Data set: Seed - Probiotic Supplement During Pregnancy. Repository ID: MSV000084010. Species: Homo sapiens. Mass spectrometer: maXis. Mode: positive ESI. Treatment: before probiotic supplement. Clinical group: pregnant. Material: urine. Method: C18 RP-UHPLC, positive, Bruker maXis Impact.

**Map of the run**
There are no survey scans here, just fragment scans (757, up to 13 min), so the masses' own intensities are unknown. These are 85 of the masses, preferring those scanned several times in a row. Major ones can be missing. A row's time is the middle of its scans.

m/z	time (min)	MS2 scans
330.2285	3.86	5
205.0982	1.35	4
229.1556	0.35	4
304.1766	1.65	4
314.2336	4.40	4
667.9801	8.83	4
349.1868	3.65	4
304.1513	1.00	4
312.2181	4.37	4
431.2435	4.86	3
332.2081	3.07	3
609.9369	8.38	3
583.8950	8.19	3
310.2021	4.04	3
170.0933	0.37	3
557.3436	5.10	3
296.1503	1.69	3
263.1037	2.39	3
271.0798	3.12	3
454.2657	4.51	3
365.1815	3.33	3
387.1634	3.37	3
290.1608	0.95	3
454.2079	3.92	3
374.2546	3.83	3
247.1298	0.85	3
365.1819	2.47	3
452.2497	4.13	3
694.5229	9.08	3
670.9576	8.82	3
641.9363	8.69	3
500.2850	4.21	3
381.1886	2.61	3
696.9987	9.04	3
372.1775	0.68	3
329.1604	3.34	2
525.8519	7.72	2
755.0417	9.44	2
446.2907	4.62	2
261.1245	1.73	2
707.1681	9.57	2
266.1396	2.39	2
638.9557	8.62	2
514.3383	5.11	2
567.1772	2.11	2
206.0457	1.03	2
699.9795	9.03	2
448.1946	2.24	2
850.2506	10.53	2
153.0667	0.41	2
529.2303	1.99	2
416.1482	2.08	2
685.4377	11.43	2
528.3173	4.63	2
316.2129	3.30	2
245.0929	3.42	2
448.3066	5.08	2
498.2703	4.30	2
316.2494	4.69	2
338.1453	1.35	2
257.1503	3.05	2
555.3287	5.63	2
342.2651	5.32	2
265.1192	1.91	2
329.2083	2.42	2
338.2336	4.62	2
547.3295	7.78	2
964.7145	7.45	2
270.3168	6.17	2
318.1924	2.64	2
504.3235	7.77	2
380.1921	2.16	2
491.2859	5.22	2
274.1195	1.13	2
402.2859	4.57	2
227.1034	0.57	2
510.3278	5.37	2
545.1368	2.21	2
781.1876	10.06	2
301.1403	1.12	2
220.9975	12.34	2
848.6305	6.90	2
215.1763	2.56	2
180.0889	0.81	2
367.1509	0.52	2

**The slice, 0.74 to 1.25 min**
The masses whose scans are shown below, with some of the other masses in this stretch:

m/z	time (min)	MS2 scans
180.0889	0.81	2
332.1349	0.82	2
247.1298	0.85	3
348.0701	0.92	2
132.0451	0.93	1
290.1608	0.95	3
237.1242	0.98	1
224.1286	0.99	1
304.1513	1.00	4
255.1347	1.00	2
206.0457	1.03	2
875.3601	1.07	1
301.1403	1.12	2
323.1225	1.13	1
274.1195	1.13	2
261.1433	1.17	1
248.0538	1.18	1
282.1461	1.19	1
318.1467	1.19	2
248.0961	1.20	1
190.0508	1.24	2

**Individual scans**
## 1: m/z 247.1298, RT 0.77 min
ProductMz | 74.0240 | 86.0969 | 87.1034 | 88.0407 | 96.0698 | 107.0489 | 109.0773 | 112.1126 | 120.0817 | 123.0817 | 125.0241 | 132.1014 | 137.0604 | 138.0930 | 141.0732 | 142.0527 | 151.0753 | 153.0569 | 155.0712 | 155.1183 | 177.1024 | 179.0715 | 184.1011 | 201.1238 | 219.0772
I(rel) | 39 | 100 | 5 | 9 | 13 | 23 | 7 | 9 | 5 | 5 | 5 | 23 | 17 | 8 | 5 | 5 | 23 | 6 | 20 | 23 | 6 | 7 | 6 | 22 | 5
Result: Ion C10H19N2O5+, likely [M+H]+ of C10H18N2O5; structure open.
Candidates for C10H18N2O5 [M+H]+, with the chance of each:
beta-Aspartylleucine, CC(C)CC(NC(=O)CC(N)C(=O)O)C(=O)O 0.24
beta-Asp-Ile, CCC(C)C(NC(=O)CC(N)C(=O)O)C(=O)O 0.10
other 0.66
Assigned peaks:
74.0240: C2H4NO2+
86.0969: C5H12N+
88.0407: C3H6NO2+
107.0489: C7H7O+
109.0773: C6H9N2+
112.1126: C7H14N+
120.0817: C8H10N+
123.0817: C8H11O+
125.0241: C6H5O3+
137.0604: C8H9O2+
138.0930: C8H12NO+
151.0753: C9H11O2+
155.0712: C8H11O3+
155.1183: C8H15N2O+
201.1238: C9H17N2O3+

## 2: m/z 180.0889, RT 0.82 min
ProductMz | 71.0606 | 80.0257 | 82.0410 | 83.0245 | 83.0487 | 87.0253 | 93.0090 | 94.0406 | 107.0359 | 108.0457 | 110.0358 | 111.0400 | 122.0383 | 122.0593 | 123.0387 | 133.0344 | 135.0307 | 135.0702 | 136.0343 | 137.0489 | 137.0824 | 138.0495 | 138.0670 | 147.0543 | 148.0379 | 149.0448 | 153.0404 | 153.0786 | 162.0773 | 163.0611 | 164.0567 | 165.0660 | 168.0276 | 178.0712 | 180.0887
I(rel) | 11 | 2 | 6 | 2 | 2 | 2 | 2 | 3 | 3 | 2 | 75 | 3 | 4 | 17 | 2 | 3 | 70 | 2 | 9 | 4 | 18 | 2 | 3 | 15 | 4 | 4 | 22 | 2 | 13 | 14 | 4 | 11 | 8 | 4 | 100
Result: Ion C7H10N5O+, likely [M+H]+ of C7H9N5O; structure open.
Candidates for C7H9N5O [M+H]+, with the chance of each:
CN(C)c1nc2nc[nH]c2c(=O)[nH]1 0.32
other 0.68
Assigned peaks:
71.0606: C3H7N2+
82.0410: C3H4N3+
110.0358: C4H4N3O+
122.0593: C5H6N4+•
135.0307: C5H3N4O+
137.0824: C6H9N4+
147.0543: C6H5N5+•
162.0773: C7H8N5+
164.0567: C6H6N5O+
165.0660: C6H7N5O+•
180.0887: precursor

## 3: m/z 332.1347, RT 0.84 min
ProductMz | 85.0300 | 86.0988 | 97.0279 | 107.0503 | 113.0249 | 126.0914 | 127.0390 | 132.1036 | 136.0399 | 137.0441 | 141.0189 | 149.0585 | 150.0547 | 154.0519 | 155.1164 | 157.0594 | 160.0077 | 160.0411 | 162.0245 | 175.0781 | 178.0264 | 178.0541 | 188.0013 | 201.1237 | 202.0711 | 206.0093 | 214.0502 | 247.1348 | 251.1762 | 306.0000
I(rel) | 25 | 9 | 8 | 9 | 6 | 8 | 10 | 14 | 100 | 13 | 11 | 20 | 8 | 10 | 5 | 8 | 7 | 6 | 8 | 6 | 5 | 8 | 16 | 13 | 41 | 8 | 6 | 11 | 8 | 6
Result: The ion is C14H22NO8+. This scan alone may not settle the call.
Assigned peaks:
107.0503: C7H7O+
113.0249: C5H5O3+
127.0390: C6H7O3+
141.0189: C6H5O4+
160.0411: C9H6NO2+
202.0711: C8H12NO5+
214.0502: C12H8NO3+

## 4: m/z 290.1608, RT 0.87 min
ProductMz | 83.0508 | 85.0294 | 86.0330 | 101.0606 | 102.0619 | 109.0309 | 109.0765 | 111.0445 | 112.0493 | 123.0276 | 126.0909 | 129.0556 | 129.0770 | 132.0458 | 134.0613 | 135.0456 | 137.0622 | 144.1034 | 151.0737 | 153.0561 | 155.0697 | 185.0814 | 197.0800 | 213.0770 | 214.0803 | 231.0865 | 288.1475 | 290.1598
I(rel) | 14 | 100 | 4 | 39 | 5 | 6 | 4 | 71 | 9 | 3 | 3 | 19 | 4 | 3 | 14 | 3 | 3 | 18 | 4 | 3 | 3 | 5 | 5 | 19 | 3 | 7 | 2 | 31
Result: acylcarnitine; CAR 6:1;O2; C13H23NO6; [M+H]+. The places of the oxygens and of any double bond are not determined.
Assigned peaks:
85.0294: C4H5O2+
101.0606: C5H9O2+
111.0445: C6H7O2+
129.0556: C6H9O3+
134.0613: C8H8NO+
144.1034: C7H14NO2+
185.0814: C9H13O4+
213.0770: C10H13O5+
231.0865: C10H15O6+
290.1598: precursor

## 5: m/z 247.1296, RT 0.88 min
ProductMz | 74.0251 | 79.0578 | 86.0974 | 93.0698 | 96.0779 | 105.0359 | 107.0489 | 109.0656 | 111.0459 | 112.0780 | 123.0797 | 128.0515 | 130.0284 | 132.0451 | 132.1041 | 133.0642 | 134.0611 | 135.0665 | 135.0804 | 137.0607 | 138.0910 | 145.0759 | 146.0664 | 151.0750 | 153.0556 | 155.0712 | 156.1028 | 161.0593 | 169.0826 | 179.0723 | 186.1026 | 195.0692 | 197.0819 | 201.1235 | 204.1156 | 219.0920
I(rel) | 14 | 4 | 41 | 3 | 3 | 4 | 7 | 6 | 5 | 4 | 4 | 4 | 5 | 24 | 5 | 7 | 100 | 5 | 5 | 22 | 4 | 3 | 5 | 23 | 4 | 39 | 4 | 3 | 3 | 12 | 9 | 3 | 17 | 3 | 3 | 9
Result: Ion C10H19N2O5+, likely [M+H]+ of C10H18N2O5; structure open.
Assigned peaks:
86.0974: C5H12N+
107.0489: C7H7O+
109.0656: C7H9O+
132.0451: C8H6NO+
134.0611: C8H8NO+
135.0804: C9H11O+
137.0607: C8H9O2+
155.0712: C8H11O3+

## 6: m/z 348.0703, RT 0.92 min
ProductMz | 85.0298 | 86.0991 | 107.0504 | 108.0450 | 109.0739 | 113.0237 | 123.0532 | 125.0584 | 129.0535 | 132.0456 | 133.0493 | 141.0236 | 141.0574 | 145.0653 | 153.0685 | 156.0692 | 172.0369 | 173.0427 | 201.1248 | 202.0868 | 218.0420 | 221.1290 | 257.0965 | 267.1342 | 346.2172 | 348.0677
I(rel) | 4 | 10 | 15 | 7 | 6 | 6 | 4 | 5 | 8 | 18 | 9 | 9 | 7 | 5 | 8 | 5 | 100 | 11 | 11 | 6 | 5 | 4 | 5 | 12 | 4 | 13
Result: Ion C14H15NNaO8+, likely [M+Na]+ of C14H15NO8; structure open. This scan alone may not settle the call.
Assigned peaks:
85.0298: C4H5O2+
107.0504: C7H7O+
108.0450: C6H6NO+
113.0237: C5H5O3+
125.0584: C5H10NaO2+
129.0535: C4H10NaO3+
132.0456: C8H6NO+
133.0493: C5H9O4+
145.0653: C10H9O+
172.0369: C8H7NNaO2+
202.0868: C12H12NO2+
348.0677: precursor

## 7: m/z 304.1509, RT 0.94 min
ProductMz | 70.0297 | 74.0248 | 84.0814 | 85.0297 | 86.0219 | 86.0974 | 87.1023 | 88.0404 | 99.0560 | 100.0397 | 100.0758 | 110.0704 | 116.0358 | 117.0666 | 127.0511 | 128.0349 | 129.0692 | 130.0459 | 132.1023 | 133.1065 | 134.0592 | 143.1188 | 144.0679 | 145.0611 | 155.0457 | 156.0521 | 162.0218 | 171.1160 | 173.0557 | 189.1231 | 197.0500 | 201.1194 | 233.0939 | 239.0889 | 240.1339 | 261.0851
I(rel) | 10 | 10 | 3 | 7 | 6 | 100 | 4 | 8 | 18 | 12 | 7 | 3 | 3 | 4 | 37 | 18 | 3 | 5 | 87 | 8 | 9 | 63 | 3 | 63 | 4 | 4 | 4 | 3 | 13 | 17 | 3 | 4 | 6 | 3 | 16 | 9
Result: Ion C12H22N3O6+, likely [M+H]+ of C12H21N3O6; structure open.
Candidates for C12H21N3O6 [M+H]+, with the chance of each:
Asp-Gly-Leu, CC(C)CC(NC(=O)CNC(=O)C(N)CC(=O)O)C(=O)O 0.16
Asp-Gly-Ile, CCC(C)C(NC(=O)CNC(=O)C(N)CC(=O)O)C(=O)O 0.09
other 0.75
Assigned peaks:
70.0297: C3H4NO+
74.0248: C2H4NO2+
85.0297: C4H5O2+
86.0974: C5H12N+
88.0404: C3H6NO2+
99.0560: C4H7N2O+
100.0397: C4H6NO2+
100.0758: C5H10NO+
117.0666: C4H9N2O2+
127.0511: C5H7N2O2+
128.0349: C5H6NO3+
132.1023: C6H14NO2+
143.1188: C7H15N2O+
145.0611: C5H9N2O3+
173.0557: C6H9N2O4+
233.0939: C12H13N2O3+

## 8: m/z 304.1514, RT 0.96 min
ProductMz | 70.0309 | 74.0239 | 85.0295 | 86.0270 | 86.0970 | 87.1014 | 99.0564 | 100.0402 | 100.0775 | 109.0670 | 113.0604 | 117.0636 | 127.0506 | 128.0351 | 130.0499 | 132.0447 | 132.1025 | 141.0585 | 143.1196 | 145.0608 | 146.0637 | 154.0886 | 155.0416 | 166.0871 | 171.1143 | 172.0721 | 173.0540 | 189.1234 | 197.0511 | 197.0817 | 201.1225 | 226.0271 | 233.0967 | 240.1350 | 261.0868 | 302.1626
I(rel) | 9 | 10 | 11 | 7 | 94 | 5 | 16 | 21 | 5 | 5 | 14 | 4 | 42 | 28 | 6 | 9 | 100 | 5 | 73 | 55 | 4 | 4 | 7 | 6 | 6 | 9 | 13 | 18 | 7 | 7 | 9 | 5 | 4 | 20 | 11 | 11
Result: Ion C12H22N3O6+, likely [M+H]+ of C12H21N3O6; structure open. Class: Polypeptides.
Candidates for C12H21N3O6 [M+H]+, with the chance of each:
Asp-Gly-Leu, CC(C)CC(NC(=O)CNC(=O)C(N)CC(=O)O)C(=O)O 0.16
Asp-Gly-Ile, CCC(C)C(NC(=O)CNC(=O)C(N)CC(=O)O)C(=O)O 0.09
other 0.75
Assigned peaks:
74.0239: C2H4NO2+
85.0295: C4H5O2+
86.0970: C5H12N+
99.0564: C4H7N2O+
100.0402: C4H6NO2+
113.0604: C6H9O2+
127.0506: C5H7N2O2+
128.0351: C5H6NO3+
130.0499: C5H8NO3+
132.0447: C8H6NO+
132.1025: C6H14NO2+
143.1196: C7H15N2O+
145.0608: C5H9N2O3+
166.0871: C9H12NO2+
171.1143: C8H15N2O2+
172.0721: C6H10N3O3+
189.1234: C8H17N2O3+
197.0817: C10H13O4+
240.1350: C11H18N3O3+

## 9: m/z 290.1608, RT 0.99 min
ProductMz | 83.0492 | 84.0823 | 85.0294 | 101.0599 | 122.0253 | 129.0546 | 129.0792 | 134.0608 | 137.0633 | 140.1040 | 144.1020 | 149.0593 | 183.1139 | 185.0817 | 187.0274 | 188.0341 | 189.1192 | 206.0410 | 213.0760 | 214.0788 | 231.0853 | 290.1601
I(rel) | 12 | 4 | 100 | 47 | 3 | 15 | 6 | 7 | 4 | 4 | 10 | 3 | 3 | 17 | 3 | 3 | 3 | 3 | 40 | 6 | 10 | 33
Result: acylcarnitine; CAR 6:1;O2; C13H23NO6; [M+H]+. Only the carbons, unsaturation and extra oxygens of the chain are known.
Assigned peaks:
83.0492: C5H7O+
85.0294: C4H5O2+
101.0599: C5H9O2+
129.0546: C6H9O3+
134.0608: C8H8NO+
144.1020: C7H14NO2+
185.0817: C9H13O4+
213.0760: C10H13O5+
290.1601: precursor

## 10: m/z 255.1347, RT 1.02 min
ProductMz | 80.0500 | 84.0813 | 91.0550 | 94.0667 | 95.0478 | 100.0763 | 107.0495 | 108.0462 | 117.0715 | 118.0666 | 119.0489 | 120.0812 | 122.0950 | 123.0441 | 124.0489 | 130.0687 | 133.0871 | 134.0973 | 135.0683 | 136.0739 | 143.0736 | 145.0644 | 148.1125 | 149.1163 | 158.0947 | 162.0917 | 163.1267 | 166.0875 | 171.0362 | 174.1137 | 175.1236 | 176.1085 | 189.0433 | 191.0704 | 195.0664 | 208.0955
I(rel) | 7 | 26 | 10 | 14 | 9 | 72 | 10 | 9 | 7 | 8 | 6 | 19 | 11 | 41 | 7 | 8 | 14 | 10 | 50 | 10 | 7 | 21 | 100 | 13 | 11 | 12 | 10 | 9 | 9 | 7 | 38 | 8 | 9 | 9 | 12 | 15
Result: Best ion formula, uncertain: C12H19N2O4+.
Candidates for C12H18N2O4 [M+H]+, with the chance of each:
pyrraline, NC(CCCCn1c(C=O)ccc1CO)C(=O)O 0.23
other 0.77
Assigned peaks:
80.0500: C5H6N+
84.0813: C5H10N+
91.0550: C7H7+
100.0763: C5H10NO+
107.0495: C7H7O+
118.0666: C8H8N+
119.0489: C8H7O+
120.0812: C8H10N+
123.0441: C7H7O2+
133.0871: C6H13O3+
134.0973: C9H12N+
135.0683: C8H9NO+•
148.1125: C10H14N+
162.0917: C10H12NO+
166.0875: C9H12NO2+
174.1137: C8H16NO3+
175.1236: C11H15N2+
176.1085: C11H14NO+
191.0704: C11H11O3+
195.0664: C10H11O4+

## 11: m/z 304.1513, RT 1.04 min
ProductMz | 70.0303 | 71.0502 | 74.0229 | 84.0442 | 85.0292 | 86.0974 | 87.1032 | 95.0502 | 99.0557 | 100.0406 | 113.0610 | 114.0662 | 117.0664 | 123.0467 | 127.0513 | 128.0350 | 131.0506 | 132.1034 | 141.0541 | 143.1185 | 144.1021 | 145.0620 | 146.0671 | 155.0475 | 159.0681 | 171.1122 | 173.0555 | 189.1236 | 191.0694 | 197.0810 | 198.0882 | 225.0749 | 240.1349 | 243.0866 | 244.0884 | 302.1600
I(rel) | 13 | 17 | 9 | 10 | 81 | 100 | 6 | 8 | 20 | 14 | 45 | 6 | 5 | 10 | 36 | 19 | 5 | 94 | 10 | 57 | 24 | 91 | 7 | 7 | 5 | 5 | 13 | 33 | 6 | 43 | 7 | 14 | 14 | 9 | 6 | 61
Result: Ion C12H22N3O6+, likely [M+H]+ of C12H21N3O6; structure open.
Assigned peaks:
71.0502: C4H7O+
84.0442: C4H6NO+
85.0292: C4H5O2+
86.0974: C5H12N+
95.0502: C6H7O+
99.0557: C4H7N2O+
100.0406: C4H6NO2+
113.0610: C6H9O2+
117.0664: C4H9N2O2+
127.0513: C5H7N2O2+
128.0350: C5H6NO3+
131.0506: C9H7O+
132.1034: C6H14NO2+
143.1185: C7H15N2O+
144.1021: C7H14NO2+
145.0620: C5H9N2O3+
189.1236: C8H17N2O3+
197.0810: C10H13O4+
198.0882: C8H12N3O3+
225.0749: C9H11N3O4+•
240.1349: C11H18N3O3+
243.0866: C11H15O6+

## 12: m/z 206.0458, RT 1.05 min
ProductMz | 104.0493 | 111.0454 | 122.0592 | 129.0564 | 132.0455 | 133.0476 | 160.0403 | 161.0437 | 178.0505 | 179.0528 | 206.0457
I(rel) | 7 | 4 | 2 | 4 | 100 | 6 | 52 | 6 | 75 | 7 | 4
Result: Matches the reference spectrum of xanthurenic acid. Formula C10H7NO4, ion [M+H]+, structure O=C(O)c1cc(O)c2cccc(O)c2n1. Isomers are not excluded.
Assigned peaks:
104.0493: C7H6N+
132.0455: C8H6NO+
160.0403: C9H6NO2+
178.0505: C9H8NO3+
206.0457: precursor

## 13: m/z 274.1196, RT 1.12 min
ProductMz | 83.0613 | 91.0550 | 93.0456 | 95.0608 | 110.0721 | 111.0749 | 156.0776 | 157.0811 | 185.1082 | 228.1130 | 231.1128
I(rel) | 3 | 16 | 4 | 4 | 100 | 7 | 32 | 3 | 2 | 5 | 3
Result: Level 2: C14H15N3O3 | [M+H]+ | O=C(Cc1ccccc1)NC(Cc1cnc[nH]1)C(=O)O Stereochemistry is not determined.
Assigned peaks:
83.0613: C4H7N2+ (piece *Cc1cnc[nH]1)
91.0550: C7H7+ benzyl/tropylium
93.0456: C5H5N2+
95.0608: C5H7N2+
110.0721: C5H8N3+ histidine immonium
156.0776: C6H10N3O2+ (piece *NC(Cc1cnc[nH]1)C(=O)O)

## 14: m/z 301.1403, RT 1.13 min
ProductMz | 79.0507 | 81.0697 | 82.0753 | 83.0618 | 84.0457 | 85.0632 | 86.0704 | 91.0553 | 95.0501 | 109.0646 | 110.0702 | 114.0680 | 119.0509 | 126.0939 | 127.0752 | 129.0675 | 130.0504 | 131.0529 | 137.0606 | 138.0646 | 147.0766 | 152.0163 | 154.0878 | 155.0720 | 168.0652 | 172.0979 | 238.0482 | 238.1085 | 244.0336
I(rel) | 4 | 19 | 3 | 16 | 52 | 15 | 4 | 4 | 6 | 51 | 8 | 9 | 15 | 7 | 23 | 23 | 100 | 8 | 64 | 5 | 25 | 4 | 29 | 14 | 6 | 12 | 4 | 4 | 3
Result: Ion C13H21N2O6+, likely [M+H]+ of C13H20N2O6; structure open.
Assigned peaks:
81.0697: C6H9+
83.0618: C4H7N2+
84.0457: C4H6NO+
91.0553: C7H7+
95.0501: C6H7O+
109.0646: C7H9O+
127.0752: C7H11O2+
129.0675: C5H9N2O2+
130.0504: C5H8NO3+
137.0606: C8H9O2+
147.0766: C5H11N2O3+
154.0878: C8H12NO2+
155.0720: C8H11O3+
172.0979: C8H14NO3+
238.1085: C12H16NO4+

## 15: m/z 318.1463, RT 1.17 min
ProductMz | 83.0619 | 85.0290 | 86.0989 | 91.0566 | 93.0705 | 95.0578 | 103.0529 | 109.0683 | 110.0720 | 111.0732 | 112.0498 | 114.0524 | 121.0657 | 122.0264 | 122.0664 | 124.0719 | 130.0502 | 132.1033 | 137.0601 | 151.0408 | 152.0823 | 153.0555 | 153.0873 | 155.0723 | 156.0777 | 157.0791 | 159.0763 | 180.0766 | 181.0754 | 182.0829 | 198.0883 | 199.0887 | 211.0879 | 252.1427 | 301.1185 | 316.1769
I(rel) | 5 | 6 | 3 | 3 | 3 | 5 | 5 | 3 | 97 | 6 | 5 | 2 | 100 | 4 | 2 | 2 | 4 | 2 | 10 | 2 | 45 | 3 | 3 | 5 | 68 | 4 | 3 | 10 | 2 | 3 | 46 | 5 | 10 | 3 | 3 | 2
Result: Ion C16H20N3O4+, likely [M+H]+ of C16H19N3O4; structure open. Class: Carboxylic acids and derivatives.
Assigned peaks:
85.0290: C4H5O2+
110.0720: C5H8N3+
121.0657: C8H9O+
137.0601: C8H9O2+
152.0823: C7H10N3O+
156.0777: C6H10N3O2+
198.0883: C8H12N3O3+
211.0879: C13H11N2O+

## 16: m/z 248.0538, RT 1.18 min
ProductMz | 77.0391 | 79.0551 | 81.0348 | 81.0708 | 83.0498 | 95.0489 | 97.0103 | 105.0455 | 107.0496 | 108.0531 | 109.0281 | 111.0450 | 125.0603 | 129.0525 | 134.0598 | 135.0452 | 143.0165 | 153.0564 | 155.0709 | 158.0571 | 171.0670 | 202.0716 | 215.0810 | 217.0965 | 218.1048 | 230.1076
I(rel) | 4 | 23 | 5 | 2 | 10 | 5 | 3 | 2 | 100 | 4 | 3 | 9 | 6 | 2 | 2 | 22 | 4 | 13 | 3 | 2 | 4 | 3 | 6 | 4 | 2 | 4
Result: Ion C10H11NNaO5+, likely [M+Na]+ of C10H11NO5; structure open. Class: Carboxylic acids and derivatives. Another ion of the same compound would help confirm this.
Assigned peaks:
79.0551: C6H7+
81.0348: C5H5O+
83.0498: C5H7O+
95.0489: C6H7O+
107.0496: C7H7O+
111.0450: C6H7O2+
125.0603: C7H9O2+
135.0452: C8H7O2+
153.0564: C8H9O3+
171.0670: C8H11O4+

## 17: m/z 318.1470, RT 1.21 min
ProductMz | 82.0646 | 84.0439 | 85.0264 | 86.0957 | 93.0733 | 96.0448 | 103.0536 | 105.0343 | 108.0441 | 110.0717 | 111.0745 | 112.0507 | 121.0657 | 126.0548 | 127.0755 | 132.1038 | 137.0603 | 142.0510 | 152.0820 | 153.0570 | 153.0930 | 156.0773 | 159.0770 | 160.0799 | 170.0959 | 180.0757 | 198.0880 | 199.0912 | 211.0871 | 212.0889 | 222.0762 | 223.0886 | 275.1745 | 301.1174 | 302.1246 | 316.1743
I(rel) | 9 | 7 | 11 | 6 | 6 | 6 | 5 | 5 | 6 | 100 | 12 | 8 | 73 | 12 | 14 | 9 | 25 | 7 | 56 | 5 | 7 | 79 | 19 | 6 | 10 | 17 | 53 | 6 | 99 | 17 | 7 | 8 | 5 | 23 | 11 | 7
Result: Ion C16H20N3O4+, likely [M+H]+ of C16H19N3O4; structure open.
Assigned peaks:
84.0439: C4H6NO+
96.0448: C5H6NO+
105.0343: C7H5O+
108.0441: C6H6NO+
110.0717: C5H8N3+
112.0507: C4H6N3O+
121.0657: C8H9O+
126.0548: C6H8NO2+
127.0755: C7H11O2+
137.0603: C8H9O2+
142.0510: C6H8NO3+
152.0820: C7H10N3O+
156.0773: C6H10N3O2+
159.0770: C6H11N2O3+
198.0880: C8H12N3O3+
211.0871: C13H11N2O+
222.0762: C11H12NO4+
223.0886: C14H11N2O+

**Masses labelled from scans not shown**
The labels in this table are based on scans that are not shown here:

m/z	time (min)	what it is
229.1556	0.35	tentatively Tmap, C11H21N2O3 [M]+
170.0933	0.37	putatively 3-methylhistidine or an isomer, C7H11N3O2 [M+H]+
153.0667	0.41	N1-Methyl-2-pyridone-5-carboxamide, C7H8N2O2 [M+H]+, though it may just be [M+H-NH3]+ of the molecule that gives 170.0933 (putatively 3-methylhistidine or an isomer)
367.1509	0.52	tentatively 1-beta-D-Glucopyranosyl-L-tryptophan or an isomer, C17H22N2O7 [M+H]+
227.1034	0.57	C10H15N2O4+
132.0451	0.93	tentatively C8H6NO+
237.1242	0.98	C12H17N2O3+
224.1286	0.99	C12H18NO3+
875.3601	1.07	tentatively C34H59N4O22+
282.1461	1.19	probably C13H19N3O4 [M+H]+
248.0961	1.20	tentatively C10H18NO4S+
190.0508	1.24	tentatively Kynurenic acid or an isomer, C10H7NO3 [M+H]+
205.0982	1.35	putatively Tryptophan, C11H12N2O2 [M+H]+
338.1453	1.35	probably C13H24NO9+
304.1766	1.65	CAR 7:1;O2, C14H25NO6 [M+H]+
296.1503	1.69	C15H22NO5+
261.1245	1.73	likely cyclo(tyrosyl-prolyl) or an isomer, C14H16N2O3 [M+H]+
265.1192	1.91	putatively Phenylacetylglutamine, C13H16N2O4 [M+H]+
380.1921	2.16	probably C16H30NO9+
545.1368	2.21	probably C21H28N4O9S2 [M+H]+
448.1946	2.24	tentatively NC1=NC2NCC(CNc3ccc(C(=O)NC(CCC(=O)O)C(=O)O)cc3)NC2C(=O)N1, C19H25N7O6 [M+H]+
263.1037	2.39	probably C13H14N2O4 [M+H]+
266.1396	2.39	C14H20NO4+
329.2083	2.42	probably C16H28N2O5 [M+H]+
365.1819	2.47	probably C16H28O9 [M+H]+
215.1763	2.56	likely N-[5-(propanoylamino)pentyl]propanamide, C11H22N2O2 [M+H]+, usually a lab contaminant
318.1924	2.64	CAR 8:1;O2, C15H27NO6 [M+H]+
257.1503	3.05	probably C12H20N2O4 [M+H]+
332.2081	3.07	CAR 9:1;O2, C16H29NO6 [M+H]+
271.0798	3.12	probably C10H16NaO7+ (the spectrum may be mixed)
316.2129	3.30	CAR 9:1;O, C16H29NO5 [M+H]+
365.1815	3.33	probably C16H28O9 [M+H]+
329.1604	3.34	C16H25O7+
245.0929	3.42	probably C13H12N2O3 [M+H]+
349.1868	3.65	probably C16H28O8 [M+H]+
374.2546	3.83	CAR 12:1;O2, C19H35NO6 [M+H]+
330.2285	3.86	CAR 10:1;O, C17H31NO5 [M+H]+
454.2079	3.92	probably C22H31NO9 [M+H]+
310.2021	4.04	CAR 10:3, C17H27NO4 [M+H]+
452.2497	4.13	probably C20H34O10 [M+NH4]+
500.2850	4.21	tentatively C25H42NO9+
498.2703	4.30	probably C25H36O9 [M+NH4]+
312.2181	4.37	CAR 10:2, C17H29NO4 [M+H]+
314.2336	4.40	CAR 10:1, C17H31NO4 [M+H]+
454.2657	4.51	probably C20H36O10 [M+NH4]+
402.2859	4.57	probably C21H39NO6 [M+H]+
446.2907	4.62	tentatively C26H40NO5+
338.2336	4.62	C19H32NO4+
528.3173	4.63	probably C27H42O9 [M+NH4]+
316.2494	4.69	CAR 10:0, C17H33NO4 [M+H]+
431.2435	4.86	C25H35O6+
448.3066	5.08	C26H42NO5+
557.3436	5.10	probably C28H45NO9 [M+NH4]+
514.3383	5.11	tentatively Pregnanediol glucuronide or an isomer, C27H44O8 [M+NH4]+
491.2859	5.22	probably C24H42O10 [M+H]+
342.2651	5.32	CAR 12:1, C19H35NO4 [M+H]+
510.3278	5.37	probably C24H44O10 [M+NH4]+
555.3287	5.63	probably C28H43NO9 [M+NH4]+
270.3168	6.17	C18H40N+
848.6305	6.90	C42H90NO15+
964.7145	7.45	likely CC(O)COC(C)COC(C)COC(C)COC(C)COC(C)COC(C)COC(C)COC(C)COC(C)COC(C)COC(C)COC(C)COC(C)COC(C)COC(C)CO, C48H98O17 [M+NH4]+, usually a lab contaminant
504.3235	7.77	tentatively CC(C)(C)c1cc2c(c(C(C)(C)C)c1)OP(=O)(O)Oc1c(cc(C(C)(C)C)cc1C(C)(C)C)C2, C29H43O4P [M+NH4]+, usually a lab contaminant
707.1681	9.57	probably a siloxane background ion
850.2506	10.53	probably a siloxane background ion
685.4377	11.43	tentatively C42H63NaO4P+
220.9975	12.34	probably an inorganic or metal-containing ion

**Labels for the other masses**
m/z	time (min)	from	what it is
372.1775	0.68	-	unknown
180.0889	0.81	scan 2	probably C7H9N5O [M+H]+
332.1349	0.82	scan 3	probably C14H22NO8+
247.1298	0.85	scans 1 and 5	probably C10H18N2O5 [M+H]+
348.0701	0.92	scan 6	probably C14H15NO8 [M+Na]+
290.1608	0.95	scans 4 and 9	CAR 6:1;O2, C13H23NO6 [M+H]+
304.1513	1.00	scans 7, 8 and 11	probably C12H21N3O6 [M+H]+
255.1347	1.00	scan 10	tentatively C12H19N2O4+
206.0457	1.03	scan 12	putatively xanthurenic acid, C10H7NO4 [M+H]+
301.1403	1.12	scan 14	probably C13H20N2O6 [M+H]+
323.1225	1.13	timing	probably [M+Na]+ of the molecule that gives 301.1403 (C13H20N2O6)
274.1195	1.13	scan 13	putatively O=C(Cc1ccccc1)NC(Cc1cnc[nH]1)C(=O)O, C14H15N3O3 [M+H]+
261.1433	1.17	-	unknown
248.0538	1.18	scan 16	probably C10H11NO5 [M+Na]+
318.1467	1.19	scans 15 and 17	probably C16H19N3O4 [M+H]+
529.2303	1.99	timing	probably [2M+H]+ of the molecule that gives 265.1192 (putatively Phenylacetylglutamine)
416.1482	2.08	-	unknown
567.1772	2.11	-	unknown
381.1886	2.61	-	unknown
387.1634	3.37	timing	probably [M+Na]+ of the molecule that gives 365.1815 (C16H28O9)
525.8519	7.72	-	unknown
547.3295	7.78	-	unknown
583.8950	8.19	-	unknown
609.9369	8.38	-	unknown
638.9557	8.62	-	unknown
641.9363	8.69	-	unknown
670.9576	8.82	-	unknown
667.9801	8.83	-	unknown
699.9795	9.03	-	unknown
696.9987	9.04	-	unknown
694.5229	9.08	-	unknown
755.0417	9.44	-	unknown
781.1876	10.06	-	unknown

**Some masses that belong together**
- At 1.12 min, 2 masses probably come from one molecule, C13H20N2O6: 301.1403 [M+H]+ and 323.1225 [M+Na]+.
- At 1.91 min, 2 masses probably come from one molecule, putatively Phenylacetylglutamine (C13H16N2O4): 265.1192 [M+H]+ and 529.2303 [2M+H]+.
- At 3.33 min, 2 masses probably come from one molecule, C16H28O9: 365.1815 [M+H]+ and 387.1634 [M+Na]+.